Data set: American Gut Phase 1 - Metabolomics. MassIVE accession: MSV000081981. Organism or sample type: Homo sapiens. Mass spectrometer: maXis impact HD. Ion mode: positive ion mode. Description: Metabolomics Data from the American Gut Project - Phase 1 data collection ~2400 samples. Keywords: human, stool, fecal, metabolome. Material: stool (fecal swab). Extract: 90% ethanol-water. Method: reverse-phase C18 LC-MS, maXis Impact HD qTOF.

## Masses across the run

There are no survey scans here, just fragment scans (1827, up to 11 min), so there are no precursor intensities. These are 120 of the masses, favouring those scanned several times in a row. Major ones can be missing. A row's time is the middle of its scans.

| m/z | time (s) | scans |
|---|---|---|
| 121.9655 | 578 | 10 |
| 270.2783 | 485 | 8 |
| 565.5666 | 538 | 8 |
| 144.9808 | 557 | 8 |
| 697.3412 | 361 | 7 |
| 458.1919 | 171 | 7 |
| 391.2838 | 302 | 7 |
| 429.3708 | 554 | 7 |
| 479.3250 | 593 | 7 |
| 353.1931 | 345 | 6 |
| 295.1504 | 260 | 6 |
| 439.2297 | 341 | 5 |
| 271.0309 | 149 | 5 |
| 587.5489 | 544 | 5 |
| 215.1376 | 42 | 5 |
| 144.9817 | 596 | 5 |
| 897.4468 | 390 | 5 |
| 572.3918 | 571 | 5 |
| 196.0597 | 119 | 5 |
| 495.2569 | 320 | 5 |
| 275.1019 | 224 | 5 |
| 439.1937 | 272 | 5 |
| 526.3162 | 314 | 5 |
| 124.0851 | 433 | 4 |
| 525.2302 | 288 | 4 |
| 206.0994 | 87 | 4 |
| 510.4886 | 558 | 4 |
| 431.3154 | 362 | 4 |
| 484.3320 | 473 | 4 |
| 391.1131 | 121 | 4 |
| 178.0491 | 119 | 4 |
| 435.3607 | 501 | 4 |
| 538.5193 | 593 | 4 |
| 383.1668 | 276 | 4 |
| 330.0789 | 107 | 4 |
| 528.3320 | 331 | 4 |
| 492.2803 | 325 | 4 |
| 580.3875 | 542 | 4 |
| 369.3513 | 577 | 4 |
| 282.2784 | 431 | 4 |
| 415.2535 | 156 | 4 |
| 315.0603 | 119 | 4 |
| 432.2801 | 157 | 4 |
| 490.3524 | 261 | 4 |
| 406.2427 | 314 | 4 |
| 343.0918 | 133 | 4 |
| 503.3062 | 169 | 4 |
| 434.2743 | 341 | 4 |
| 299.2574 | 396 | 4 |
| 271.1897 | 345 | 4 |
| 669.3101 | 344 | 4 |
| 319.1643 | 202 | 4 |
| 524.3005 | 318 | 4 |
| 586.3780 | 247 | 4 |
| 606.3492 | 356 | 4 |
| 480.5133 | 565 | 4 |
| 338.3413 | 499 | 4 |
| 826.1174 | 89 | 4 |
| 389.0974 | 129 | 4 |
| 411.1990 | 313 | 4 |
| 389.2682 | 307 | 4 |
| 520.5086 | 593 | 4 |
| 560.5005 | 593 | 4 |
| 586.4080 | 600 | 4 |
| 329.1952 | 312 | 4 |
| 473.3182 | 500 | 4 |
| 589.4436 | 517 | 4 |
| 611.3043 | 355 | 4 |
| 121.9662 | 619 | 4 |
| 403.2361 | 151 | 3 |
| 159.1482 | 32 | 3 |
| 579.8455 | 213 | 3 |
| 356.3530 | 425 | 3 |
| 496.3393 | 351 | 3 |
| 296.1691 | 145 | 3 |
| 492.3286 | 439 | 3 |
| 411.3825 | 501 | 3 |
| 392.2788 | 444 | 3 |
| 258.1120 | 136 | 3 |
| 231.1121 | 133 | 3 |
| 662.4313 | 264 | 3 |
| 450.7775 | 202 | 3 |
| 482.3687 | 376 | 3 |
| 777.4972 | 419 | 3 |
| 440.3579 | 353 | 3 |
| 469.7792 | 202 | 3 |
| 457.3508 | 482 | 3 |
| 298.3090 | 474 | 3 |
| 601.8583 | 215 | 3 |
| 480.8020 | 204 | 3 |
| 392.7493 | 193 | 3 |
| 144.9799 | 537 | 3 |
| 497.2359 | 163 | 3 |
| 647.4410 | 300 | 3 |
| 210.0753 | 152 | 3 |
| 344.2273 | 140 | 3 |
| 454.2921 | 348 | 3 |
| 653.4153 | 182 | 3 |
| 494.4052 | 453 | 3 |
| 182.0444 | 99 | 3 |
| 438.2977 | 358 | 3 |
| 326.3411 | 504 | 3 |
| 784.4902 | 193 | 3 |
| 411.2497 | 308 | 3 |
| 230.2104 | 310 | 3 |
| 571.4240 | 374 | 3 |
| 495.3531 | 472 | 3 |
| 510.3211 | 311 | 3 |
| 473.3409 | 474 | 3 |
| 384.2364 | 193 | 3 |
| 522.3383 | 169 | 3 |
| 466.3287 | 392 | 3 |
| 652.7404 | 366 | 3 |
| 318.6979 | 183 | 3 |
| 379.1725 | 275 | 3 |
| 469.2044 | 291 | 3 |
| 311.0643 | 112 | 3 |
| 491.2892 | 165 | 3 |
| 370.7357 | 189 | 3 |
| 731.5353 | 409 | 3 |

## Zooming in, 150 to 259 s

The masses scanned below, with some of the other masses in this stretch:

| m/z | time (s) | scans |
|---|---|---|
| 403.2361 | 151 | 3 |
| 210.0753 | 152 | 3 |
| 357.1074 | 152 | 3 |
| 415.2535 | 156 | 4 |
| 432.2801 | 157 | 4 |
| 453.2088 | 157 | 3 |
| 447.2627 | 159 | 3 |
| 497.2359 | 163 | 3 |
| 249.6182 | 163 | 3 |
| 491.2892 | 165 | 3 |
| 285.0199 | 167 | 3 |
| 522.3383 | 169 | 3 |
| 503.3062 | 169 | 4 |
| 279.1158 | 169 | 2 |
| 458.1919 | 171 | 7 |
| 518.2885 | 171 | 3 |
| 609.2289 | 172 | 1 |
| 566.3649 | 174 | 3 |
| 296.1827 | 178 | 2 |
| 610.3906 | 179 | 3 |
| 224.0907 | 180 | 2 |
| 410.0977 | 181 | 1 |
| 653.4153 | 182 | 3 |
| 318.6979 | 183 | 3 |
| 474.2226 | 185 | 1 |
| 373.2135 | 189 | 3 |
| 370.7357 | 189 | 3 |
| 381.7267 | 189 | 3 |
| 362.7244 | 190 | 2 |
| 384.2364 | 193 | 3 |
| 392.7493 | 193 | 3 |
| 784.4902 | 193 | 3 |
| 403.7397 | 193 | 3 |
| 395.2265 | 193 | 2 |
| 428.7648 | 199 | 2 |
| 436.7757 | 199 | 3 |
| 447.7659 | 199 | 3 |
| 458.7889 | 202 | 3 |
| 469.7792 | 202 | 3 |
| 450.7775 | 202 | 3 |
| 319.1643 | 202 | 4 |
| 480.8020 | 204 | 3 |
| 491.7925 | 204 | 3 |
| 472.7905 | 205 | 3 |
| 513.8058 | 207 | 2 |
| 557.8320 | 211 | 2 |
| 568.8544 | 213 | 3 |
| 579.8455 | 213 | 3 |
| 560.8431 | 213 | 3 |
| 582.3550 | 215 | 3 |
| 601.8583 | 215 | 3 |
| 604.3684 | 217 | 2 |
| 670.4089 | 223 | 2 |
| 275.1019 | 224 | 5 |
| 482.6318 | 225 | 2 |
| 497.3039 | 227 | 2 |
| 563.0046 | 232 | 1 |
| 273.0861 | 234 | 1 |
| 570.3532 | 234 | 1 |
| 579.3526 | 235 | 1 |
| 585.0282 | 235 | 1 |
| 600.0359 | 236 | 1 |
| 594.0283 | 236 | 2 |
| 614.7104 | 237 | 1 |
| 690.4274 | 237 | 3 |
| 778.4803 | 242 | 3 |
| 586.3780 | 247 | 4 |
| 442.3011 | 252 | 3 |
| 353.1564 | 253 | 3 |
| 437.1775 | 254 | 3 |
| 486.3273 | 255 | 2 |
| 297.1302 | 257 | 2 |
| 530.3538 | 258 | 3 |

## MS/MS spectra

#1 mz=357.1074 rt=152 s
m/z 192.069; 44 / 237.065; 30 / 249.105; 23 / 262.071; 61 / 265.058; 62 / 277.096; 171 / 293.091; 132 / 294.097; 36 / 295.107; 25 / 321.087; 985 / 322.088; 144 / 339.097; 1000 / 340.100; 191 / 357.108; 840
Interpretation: C18H17N2O6+; most likely C18H16N2O6 as [M+H]+. No structure assigned. (p = 0.98).
Possible structures for C18H16N2O6 [M+H]+ (probability):
- minocromil, CCCc1c2nc(C(=O)O)cc(NC)c2cc2c(=O)cc(C(=O)O)oc12, p=6%
- CC1(C)C=Cc2cc(-c3c(C(=O)O)c(N)[nH]c(=O)c3C(=O)O)ccc2O1, p=3%
- CCCCc1cc2c(=O)cc(C(=O)O)[nH]c2c2c(=O)cc(C(=O)O)[nH]c12, p=3%
- not listed, p=88%
Fragment ions:
- 262.071 C13H12NO5+
- 277.096 C17H13N2O2+
- 293.091 C17H13N2O3+
- 321.087 C18H13N2O4+
- 339.097 C18H15N2O5+
- 357.108 C18H17N2O6+ (precursor)

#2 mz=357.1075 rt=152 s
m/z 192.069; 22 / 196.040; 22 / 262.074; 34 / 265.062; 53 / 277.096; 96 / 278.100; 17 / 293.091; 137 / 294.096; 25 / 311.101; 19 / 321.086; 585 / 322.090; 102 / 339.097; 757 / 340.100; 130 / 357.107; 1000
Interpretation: C18H17N2O6+; most likely C18H16N2O6 as [M+H]+. No structure assigned. (p = 0.99).
Possible structures for C18H16N2O6 [M+H]+ (probability):
- minocromil, CCCc1c2nc(C(=O)O)cc(NC)c2cc2c(=O)cc(C(=O)O)oc12, p=6%
- CC1(C)C=Cc2cc(-c3c(C(=O)O)c(N)[nH]c(=O)c3C(=O)O)ccc2O1, p=3%
- CCCCc1cc2c(=O)cc(C(=O)O)[nH]c2c2c(=O)cc(C(=O)O)[nH]c12, p=3%
- not listed, p=88%
Fragment ions:
- 277.096 C17H13N2O2+
- 293.091 C17H13N2O3+
- 321.086 C18H13N2O4+
- 339.097 C18H15N2O5+
- 357.107 C18H17N2O6+ (precursor)

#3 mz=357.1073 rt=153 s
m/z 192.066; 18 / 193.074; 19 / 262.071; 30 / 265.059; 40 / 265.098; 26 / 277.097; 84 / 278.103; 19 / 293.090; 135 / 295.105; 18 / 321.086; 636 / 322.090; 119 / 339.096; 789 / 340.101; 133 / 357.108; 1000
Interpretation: C18H17N2O6+; most likely C18H16N2O6 as [M+H]+. No structure assigned. (p = 0.98).
Possible structures for C18H16N2O6 [M+H]+ (probability):
- minocromil, CCCc1c2nc(C(=O)O)cc(NC)c2cc2c(=O)cc(C(=O)O)oc12, p=6%
- CC1(C)C=Cc2cc(-c3c(C(=O)O)c(N)[nH]c(=O)c3C(=O)O)ccc2O1, p=3%
- CCCCc1cc2c(=O)cc(C(=O)O)[nH]c2c2c(=O)cc(C(=O)O)[nH]c12, p=3%
- not listed, p=88%
Fragment ions:
- 265.059 C15H9N2O3+
- 277.097 C17H13N2O2+
- 293.090 C17H13N2O3+
- 321.086 C18H13N2O4+
- 339.096 C18H15N2O5+
- 357.108 C18H17N2O6+ (precursor)

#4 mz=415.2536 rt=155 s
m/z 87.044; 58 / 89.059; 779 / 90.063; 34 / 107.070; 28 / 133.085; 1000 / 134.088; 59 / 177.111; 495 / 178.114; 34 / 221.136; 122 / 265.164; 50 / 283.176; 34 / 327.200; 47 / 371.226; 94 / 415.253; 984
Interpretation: Nonaethylene glycol, C18H38O10, [M+H]+, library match (level 2). SMILES OCCOCCOCCOCCOCCOCCOCCOCCOCCO. Class: Organooxygen compounds.
Fragment ions:
- 87.044 C4H7O2+
- 89.059 C4H9O2+
- 107.070 C4H11O3+
- 133.085 C6H13O3+
- 265.164 C12H25O6+
- 283.176 C12H27O7+
- 327.200 C14H31O8+
- 371.226 C16H35O9+
- 415.253 C18H39O10+ (precursor)

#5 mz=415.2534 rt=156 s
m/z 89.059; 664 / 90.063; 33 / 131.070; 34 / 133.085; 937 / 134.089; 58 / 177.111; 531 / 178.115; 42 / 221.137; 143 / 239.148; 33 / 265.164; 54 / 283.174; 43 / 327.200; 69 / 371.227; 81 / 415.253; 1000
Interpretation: Nonaethylene glycol, C18H38O10, [M+H]+, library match (level 2). SMILES OCCOCCOCCOCCOCCOCCOCCOCCOCCO. Belongs to Organooxygen compounds.
Fragment ions:
- 89.059 C4H9O2+
- 131.070 C6H11O3+
- 133.085 C6H13O3+
- 221.137 C10H21O5+
- 239.148 C10H23O6+
- 265.164 C12H25O6+
- 283.174 C12H27O7+
- 327.200 C14H31O8+
- 371.227 C16H35O9+
- 415.253 C18H39O10+ (precursor)

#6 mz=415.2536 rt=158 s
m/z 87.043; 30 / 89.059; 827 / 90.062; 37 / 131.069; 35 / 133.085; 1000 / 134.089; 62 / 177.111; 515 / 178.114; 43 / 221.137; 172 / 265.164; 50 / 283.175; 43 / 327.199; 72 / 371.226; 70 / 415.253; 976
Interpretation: [M+H]+, C18H38O10, OCCOCCOCCOCCOCCOCCOCCOCCOCCO, Nonaethylene glycol [level 2]. Compound class: Organic oxygen compounds / Organooxygen compounds.
Fragment ions:
- 87.043 C4H7O2+
- 89.059 C4H9O2+
- 133.085 C6H13O3+
- 221.137 C10H21O5+
- 265.164 C12H25O6+
- 283.175 C12H27O7+
- 327.199 C14H31O8+
- 371.226 C16H35O9+
- 415.253 C18H39O10+ (precursor)

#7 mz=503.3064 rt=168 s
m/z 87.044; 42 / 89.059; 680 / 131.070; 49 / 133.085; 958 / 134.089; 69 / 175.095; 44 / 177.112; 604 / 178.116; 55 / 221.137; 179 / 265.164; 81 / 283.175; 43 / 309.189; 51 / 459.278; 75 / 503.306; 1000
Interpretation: Level 2: undecaethylene glycol | C22H46O12 | [M+H]+ | O(CCOCCOCCOCCOCCO)CCOCCOCCOCCOCCOCCO. Belongs to Organic oxygen compounds > Organooxygen compounds.
Fragment ions:
- 87.044 C4H7O2+
- 89.059 C4H9O2+
- 131.070 C6H11O3+
- 133.085 C6H13O3+
- 221.137 C10H21O5+
- 265.164 C12H25O6+
- 283.175 C12H27O7+
- 503.306 C22H47O12+ (precursor)

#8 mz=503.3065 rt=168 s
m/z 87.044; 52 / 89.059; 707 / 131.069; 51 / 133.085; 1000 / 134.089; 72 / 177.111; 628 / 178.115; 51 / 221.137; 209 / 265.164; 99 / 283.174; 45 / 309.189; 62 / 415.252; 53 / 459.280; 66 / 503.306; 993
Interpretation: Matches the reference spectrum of undecaethylene glycol. Formula C22H46O12, ion [M+H]+, structure OCCOCCOCCOCCOCCOCCOCCOCCOCCOCCOCCO. Belongs to Organic oxygen compounds / Organooxygen compounds.
Fragment ions:
- 87.044 C4H7O2+
- 89.059 C4H9O2+
- 131.069 C6H11O3+
- 133.085 C6H13O3+
- 221.137 C10H21O5+
- 265.164 C12H25O6+
- 283.174 C12H27O7+
- 459.280 C20H43O11+
- 503.306 C22H47O12+ (precursor)

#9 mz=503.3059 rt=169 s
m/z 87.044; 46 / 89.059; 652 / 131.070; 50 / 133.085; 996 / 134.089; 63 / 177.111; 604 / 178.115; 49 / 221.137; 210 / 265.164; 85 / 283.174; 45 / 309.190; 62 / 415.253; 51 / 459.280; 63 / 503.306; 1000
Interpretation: Putatively undecaethylene glycol (C22H46O12, [M+H]+): C(COCCOCCO)OCCOCCOCCOCCOCCOCCOCCOCCO. Belongs to Organic oxygen compounds / Organooxygen compounds.
Fragment ions:
- 87.044 C4H7O2+
- 89.059 C4H9O2+
- 131.070 C6H11O3+
- 133.085 C6H13O3+
- 221.137 C10H21O5+
- 265.164 C12H25O6+
- 283.174 C12H27O7+
- 503.306 C22H47O12+ (precursor)

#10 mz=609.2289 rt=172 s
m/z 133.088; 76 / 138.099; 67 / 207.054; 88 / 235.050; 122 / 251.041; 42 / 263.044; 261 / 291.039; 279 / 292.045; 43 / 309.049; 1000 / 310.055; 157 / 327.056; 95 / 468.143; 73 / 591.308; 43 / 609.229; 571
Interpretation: Tentative formulas, best first: C28H37N2O13+, score 0.09.

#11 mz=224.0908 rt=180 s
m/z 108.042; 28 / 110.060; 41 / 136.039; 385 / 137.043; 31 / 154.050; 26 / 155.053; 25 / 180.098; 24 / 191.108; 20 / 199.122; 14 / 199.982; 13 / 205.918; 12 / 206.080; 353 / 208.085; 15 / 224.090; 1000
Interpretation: C11H14NO4+; most likely C11H13NO4 as [M+H]+. No structure assigned. (p = 0.97). Class: Benzene and substituted derivatives.
Possible structures for C11H13NO4 [M+H]+ (probability):
- 5-(butanoylamino)-2-hydroxybenzoic acid, CCCC(=O)Nc1ccc(O)c(C(=O)O)c1, p=47%
- 2-hydroxy-5-(2-methylpropanoylamino)benzoic acid, CC(C)C(=O)Nc1ccc(O)c(C(=O)O)c1, p=7%
- not listed, p=46%
Fragment ions:
- 110.060 C6H8NO+
- 136.039 C7H6NO2+
- 154.050 C7H8NO3+
- 206.080 C11H12NO3+
- 224.090 C11H14NO4+ (precursor)

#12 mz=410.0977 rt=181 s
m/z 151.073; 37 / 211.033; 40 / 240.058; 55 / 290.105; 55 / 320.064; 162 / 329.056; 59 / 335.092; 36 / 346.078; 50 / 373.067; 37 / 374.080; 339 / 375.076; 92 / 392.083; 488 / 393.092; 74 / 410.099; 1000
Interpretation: Composition C20H16N3O7+; not identified further. A better scan would help confirm this.

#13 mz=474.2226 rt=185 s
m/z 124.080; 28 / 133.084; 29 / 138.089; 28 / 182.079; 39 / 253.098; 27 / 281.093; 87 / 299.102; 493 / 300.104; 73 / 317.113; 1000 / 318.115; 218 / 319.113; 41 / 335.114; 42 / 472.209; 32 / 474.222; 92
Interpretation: Composition C24H32N3O7+; not identified further. (p = 0.96).
Fragment ions:
- 281.093 C16H13N2O3+
- 299.102 C16H15N2O4+
- 317.113 C16H17N2O5+
- 335.114 C17H19O7+
- 474.222 C24H32N3O7+ (precursor)

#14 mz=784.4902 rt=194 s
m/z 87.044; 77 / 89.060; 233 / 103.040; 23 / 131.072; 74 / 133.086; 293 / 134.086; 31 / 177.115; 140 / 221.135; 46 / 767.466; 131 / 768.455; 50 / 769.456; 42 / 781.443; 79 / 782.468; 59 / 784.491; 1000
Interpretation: Composition C34H74NO18+; not identified further. (p = 0.93). Class: Organooxygen compounds.
Fragment ions:
- 87.044 C4H7O2+
- 89.060 C4H9O2+
- 133.086 C6H13O3+
- 767.466 C34H71O18+
- 768.455 C33H70NO18+
- 784.491 C34H74NO18+ (precursor)

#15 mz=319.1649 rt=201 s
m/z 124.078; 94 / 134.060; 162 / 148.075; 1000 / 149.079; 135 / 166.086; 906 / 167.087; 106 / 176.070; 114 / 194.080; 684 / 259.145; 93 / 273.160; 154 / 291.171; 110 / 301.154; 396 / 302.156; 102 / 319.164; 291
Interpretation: C17H23N2O4+; most likely C17H22N2O4 as [M+H]+. No structure assigned. (p = 0.95).
Fragment ions:
- 134.060 C8H8NO+
- 148.075 C9H10NO+
- 166.086 C9H12NO2+
- 176.070 C10H10NO2+
- 194.080 C10H12NO3+
- 273.160 C16H21N2O2+
- 291.171 C16H23N2O3+
- 301.154 C17H21N2O3+
- 319.164 C17H23N2O4+ (precursor)

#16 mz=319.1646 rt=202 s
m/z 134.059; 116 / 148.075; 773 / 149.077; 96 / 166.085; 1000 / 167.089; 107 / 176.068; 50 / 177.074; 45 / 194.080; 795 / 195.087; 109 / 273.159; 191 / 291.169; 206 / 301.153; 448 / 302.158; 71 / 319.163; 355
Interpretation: C17H23N2O4+; most likely C17H22N2O4 as [M+H]+. No structure assigned. (p = 0.95).
Fragment ions:
- 148.075 C9H10NO+
- 166.085 C9H12NO2+
- 194.080 C10H12NO3+
- 273.159 C16H21N2O2+
- 291.169 C16H23N2O3+
- 301.153 C17H21N2O3+
- 319.163 C17H23N2O4+ (precursor)

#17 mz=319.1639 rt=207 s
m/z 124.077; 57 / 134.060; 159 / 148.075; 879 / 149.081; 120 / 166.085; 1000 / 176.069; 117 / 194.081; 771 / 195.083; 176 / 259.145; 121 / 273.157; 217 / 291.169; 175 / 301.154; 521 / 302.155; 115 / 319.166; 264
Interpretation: C17H23N2O4+; most likely C17H22N2O4 as [M+H]+. No structure assigned. (p = 0.94).
Fragment ions:
- 134.060 C8H8NO+
- 148.075 C9H10NO+
- 166.085 C9H12NO2+
- 176.069 C10H10NO2+
- 194.081 C10H12NO3+
- 259.145 C15H19N2O2+
- 291.169 C16H23N2O3+
- 301.154 C17H21N2O3+
- 319.166 C17H23N2O4+ (precursor)

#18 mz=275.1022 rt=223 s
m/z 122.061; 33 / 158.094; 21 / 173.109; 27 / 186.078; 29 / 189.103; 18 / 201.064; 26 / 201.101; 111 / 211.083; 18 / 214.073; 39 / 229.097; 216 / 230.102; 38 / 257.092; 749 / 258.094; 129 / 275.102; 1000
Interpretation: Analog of Malonyltryptophan (O=C(O)CC(=O)NC(Cc1c[nH]c2ccccc12)C(=O)O); mass difference -15.9949, -O. So [M+H]+ of C14H14N2O4. The formula is firmer than the structure.
Fragment ions:
- 201.101 C12H13N2O+
- 229.097 C13H13N2O2+
- 257.092 C14H13N2O3+
- 275.102 C14H15N2O4+ (precursor)

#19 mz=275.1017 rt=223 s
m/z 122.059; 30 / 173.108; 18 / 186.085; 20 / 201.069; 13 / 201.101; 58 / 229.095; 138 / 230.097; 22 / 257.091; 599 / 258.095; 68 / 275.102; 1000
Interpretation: C14H15N2O4+; most likely C14H14N2O4 as [M+H]+. No structure assigned. (p = 0.96). Class: Pyridines and derivatives.
Fragment ions:
- 122.059 C7H8NO+
- 201.101 C12H13N2O+
- 257.091 C14H13N2O3+
- 275.102 C14H15N2O4+ (precursor)

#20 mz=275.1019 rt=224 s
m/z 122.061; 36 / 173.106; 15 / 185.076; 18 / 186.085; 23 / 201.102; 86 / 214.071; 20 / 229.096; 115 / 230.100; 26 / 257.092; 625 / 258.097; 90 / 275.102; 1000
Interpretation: C14H15N2O4+; most likely C14H14N2O4 as [M+H]+. No structure assigned. (p = 0.96). Class: Pyridines and derivatives.
Fragment ions:
- 122.061 C7H8NO+
- 201.102 C12H13N2O+
- 229.096 C13H13N2O2+
- 257.092 C14H13N2O3+
- 275.102 C14H15N2O4+ (precursor)

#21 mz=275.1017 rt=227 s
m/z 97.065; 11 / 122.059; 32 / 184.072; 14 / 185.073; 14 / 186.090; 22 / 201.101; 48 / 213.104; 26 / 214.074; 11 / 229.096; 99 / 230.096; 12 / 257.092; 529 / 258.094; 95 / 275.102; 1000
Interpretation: C14H15N2O4+; most likely C14H14N2O4 as [M+H]+. No structure assigned. (p = 0.96). Class: Pyridines and derivatives.
Fragment ions:
- 186.090 C12H12NO+
- 201.101 C12H13N2O+
- 229.096 C13H13N2O2+
- 257.092 C14H13N2O3+
- 275.102 C14H15N2O4+ (precursor)

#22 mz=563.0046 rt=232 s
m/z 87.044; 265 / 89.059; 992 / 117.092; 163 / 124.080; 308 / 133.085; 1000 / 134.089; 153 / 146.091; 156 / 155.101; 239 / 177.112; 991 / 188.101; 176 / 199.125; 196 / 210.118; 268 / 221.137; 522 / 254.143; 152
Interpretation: Small ions: 117.092 C6H13O2+, 89.059 C4H9O2+, 87.044 C4H7O2+. Often a marker: 89.059 (polyethylene glycol unit); isomers are possible.

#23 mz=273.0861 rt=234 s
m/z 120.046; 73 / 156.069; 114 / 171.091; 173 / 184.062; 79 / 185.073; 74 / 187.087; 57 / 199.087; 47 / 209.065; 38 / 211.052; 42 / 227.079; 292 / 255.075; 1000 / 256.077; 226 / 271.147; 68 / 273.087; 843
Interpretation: C14H13N2O4+; most likely C14H12N2O4 as [M+H]+. No structure assigned. (p = 0.82).
Fragment ions:
- 156.069 C10H8N2+•
- 171.091 C11H11N2+
- 187.087 C11H11N2O+
- 199.087 C12H11N2O+
- 255.075 C14H11N2O3+
- 273.087 C14H13N2O4+ (precursor)

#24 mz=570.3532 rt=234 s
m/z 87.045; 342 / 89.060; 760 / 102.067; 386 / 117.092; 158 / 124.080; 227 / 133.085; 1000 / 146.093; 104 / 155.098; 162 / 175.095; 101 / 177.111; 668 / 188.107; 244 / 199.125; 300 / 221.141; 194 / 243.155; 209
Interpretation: Tentative composition C30H53NO7P+. A better scan would help confirm this. (p = 0.76).
Fragment ions:
- 188.107 C12H14NO+
- 221.141 C13H19NO2+•

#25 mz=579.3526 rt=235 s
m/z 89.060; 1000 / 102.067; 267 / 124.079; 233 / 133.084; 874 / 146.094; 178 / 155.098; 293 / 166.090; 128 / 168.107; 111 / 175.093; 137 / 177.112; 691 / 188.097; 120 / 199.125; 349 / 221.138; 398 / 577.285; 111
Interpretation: Tentative composition C32H51O9+. A better scan would help confirm this. (p = 0.87)

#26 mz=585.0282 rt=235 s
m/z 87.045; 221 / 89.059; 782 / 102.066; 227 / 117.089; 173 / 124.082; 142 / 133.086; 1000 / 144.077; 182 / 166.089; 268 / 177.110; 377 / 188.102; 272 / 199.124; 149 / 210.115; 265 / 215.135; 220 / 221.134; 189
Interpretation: Small ions: 102.066 C3H8N3O+, 89.059 C4H9O2+, 87.045 C4H7O2+. Often a marker: 89.059 (polyethylene glycol unit); isomers are possible.

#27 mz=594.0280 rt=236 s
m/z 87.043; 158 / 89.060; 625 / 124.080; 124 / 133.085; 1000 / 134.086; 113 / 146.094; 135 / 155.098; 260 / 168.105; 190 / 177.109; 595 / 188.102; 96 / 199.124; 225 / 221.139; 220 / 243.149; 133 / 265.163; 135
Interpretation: Small ions: 89.060 C4H9O2+, 87.043 C4H7O2+. Often a marker: 89.060 (polyethylene glycol unit); isomers are possible.

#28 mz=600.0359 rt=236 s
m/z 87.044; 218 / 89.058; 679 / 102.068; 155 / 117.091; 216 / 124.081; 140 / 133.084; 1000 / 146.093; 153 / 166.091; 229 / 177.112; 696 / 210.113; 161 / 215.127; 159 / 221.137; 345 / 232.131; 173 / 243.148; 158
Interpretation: Small ions: 87.044 C4H7O2+.

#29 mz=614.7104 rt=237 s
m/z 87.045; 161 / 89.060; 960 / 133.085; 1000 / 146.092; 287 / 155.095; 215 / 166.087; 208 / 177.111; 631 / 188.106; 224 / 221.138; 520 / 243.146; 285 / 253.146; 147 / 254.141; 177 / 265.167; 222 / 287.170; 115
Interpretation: Small ions: 89.060 C4H9O2+, 87.045 C4H7O2+. Often a marker: 89.060 (polyethylene glycol unit); isomers are possible.

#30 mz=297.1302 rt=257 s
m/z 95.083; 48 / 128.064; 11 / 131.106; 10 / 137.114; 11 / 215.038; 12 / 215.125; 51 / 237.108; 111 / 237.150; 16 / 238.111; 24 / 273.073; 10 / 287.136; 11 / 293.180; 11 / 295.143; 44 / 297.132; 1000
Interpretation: Composition C13H22NaO6+; not identified further. (p = 0.98).
Fragment ions:
- 131.106 C7H15O2+
- 215.125 C9H20NaO4+
- 237.108 C11H18NaO4+
- 297.132 C13H22NaO6+ (precursor)

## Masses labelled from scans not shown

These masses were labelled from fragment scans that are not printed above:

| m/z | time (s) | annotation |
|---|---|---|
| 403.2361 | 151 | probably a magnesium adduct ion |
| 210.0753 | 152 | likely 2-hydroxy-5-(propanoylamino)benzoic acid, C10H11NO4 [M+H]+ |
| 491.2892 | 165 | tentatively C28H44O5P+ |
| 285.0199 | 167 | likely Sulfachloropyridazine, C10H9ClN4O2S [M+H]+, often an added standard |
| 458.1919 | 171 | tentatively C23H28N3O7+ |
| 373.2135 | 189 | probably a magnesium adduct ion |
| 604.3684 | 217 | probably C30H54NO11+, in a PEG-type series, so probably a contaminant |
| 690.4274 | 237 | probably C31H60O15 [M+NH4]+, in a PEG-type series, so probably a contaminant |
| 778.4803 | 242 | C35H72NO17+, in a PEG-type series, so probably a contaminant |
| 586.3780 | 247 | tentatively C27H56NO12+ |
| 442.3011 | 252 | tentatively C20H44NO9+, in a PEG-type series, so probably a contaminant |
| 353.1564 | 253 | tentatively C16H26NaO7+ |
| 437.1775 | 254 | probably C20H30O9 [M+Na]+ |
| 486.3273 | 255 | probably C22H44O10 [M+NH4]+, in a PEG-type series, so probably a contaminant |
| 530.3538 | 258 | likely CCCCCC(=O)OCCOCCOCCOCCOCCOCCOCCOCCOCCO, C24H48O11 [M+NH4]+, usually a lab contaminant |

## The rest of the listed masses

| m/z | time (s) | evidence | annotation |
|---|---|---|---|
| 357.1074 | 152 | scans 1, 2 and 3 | probably C18H16N2O6 [M+H]+ |
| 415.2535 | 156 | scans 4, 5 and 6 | putatively Nonaethylene glycol, C18H38O10 [M+H]+, usually a lab contaminant |
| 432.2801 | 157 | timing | probably [M+NH4]+ of the molecule that gives 415.2535 (putatively Nonaethylene glycol), usually a lab contaminant |
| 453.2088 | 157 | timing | probably [M+K]+ of the molecule that gives 415.2535 (putatively Nonaethylene glycol), usually a lab contaminant |
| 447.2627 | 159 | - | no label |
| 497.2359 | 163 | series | likely an ethoxylated polymer, one of a series 44.026 Da apart in neutral mass |
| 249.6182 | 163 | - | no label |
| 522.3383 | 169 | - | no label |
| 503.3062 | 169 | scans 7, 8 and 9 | putatively undecaethylene glycol, C22H46O12 [M+H]+, usually a lab contaminant |
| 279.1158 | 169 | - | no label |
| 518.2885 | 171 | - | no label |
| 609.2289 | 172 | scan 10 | no label |
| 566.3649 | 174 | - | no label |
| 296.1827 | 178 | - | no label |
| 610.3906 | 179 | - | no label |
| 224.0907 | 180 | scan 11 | probably C11H13NO4 [M+H]+ |
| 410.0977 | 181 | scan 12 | probably C20H16N3O7+ |
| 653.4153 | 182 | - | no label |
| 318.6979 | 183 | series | likely an ethoxylated polymer, one of a series 44.026 Da apart in neutral mass |
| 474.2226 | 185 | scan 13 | C24H32N3O7+ |
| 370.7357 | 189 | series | likely an ethoxylated polymer, one of a series 44.026 Da apart in neutral mass |
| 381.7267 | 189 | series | likely an ethoxylated polymer, one of a series 44.026 Da apart in neutral mass |
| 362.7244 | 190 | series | likely an ethoxylated polymer, one of a series 44.026 Da apart in neutral mass |
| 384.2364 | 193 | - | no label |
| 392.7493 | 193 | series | likely an ethoxylated polymer, one of a series 44.026 Da apart in neutral mass |
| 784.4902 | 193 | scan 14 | C34H74NO18+ |
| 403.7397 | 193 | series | likely an ethoxylated polymer, one of a series 44.026 Da apart in neutral mass |
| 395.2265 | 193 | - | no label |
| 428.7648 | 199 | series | likely an ethoxylated polymer, one of a series 44.026 Da apart in neutral mass |
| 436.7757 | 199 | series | likely an ethoxylated polymer, one of a series 44.026 Da apart in neutral mass |
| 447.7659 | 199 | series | likely an ethoxylated polymer, one of a series 44.026 Da apart in neutral mass |
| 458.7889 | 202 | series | likely an ethoxylated polymer, one of a series 44.026 Da apart in neutral mass |
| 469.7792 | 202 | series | likely an ethoxylated polymer, one of a series 44.026 Da apart in neutral mass |
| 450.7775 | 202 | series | likely an ethoxylated polymer, one of a series 44.026 Da apart in neutral mass |
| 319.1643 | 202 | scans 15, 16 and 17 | probably C17H22N2O4 [M+H]+ |
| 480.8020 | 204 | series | likely an ethoxylated polymer, one of a series 44.026 Da apart in neutral mass |
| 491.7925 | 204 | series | likely an ethoxylated polymer, one of a series 44.026 Da apart in neutral mass |
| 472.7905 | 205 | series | likely an ethoxylated polymer, one of a series 44.026 Da apart in neutral mass |
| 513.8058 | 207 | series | likely an ethoxylated polymer, one of a series 44.026 Da apart in neutral mass |
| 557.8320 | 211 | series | likely an ethoxylated polymer, one of a series 44.026 Da apart in neutral mass |
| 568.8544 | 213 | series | likely an ethoxylated polymer, one of a series 44.026 Da apart in neutral mass |
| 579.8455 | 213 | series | likely an ethoxylated polymer, one of a series 44.026 Da apart in neutral mass |
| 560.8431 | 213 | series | likely an ethoxylated polymer, one of a series 44.026 Da apart in neutral mass |
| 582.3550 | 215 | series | likely an ethoxylated polymer, one of a series 44.026 Da apart in neutral mass |
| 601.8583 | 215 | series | likely an ethoxylated polymer, one of a series 44.026 Da apart in neutral mass |
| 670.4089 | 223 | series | likely an ethoxylated polymer, one of a series 44.026 Da apart in neutral mass |
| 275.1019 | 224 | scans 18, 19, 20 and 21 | probably C14H14N2O4 [M+H]+ |
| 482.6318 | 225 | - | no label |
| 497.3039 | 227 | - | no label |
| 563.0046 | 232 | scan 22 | no label |
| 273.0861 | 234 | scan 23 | probably C14H12N2O4 [M+H]+ |
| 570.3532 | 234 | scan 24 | tentatively C30H53NO7P+ |
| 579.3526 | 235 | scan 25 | tentatively C32H51O9+, in a PEG-type series, so probably a contaminant |
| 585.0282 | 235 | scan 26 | no label |
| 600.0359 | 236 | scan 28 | no label |
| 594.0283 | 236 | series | likely an ethoxylated polymer, one of a series 44.026 Da apart in neutral mass |
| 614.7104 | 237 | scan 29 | no label |
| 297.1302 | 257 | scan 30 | C13H22NaO6+ |

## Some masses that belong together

- At 156 s, 3 masses probably come from one molecule, putatively Nonaethylene glycol (C18H38O10), usually a lab contaminant: 415.2535 [M+H]+, 432.2801 [M+NH4]+ and 453.2088 [M+K]+.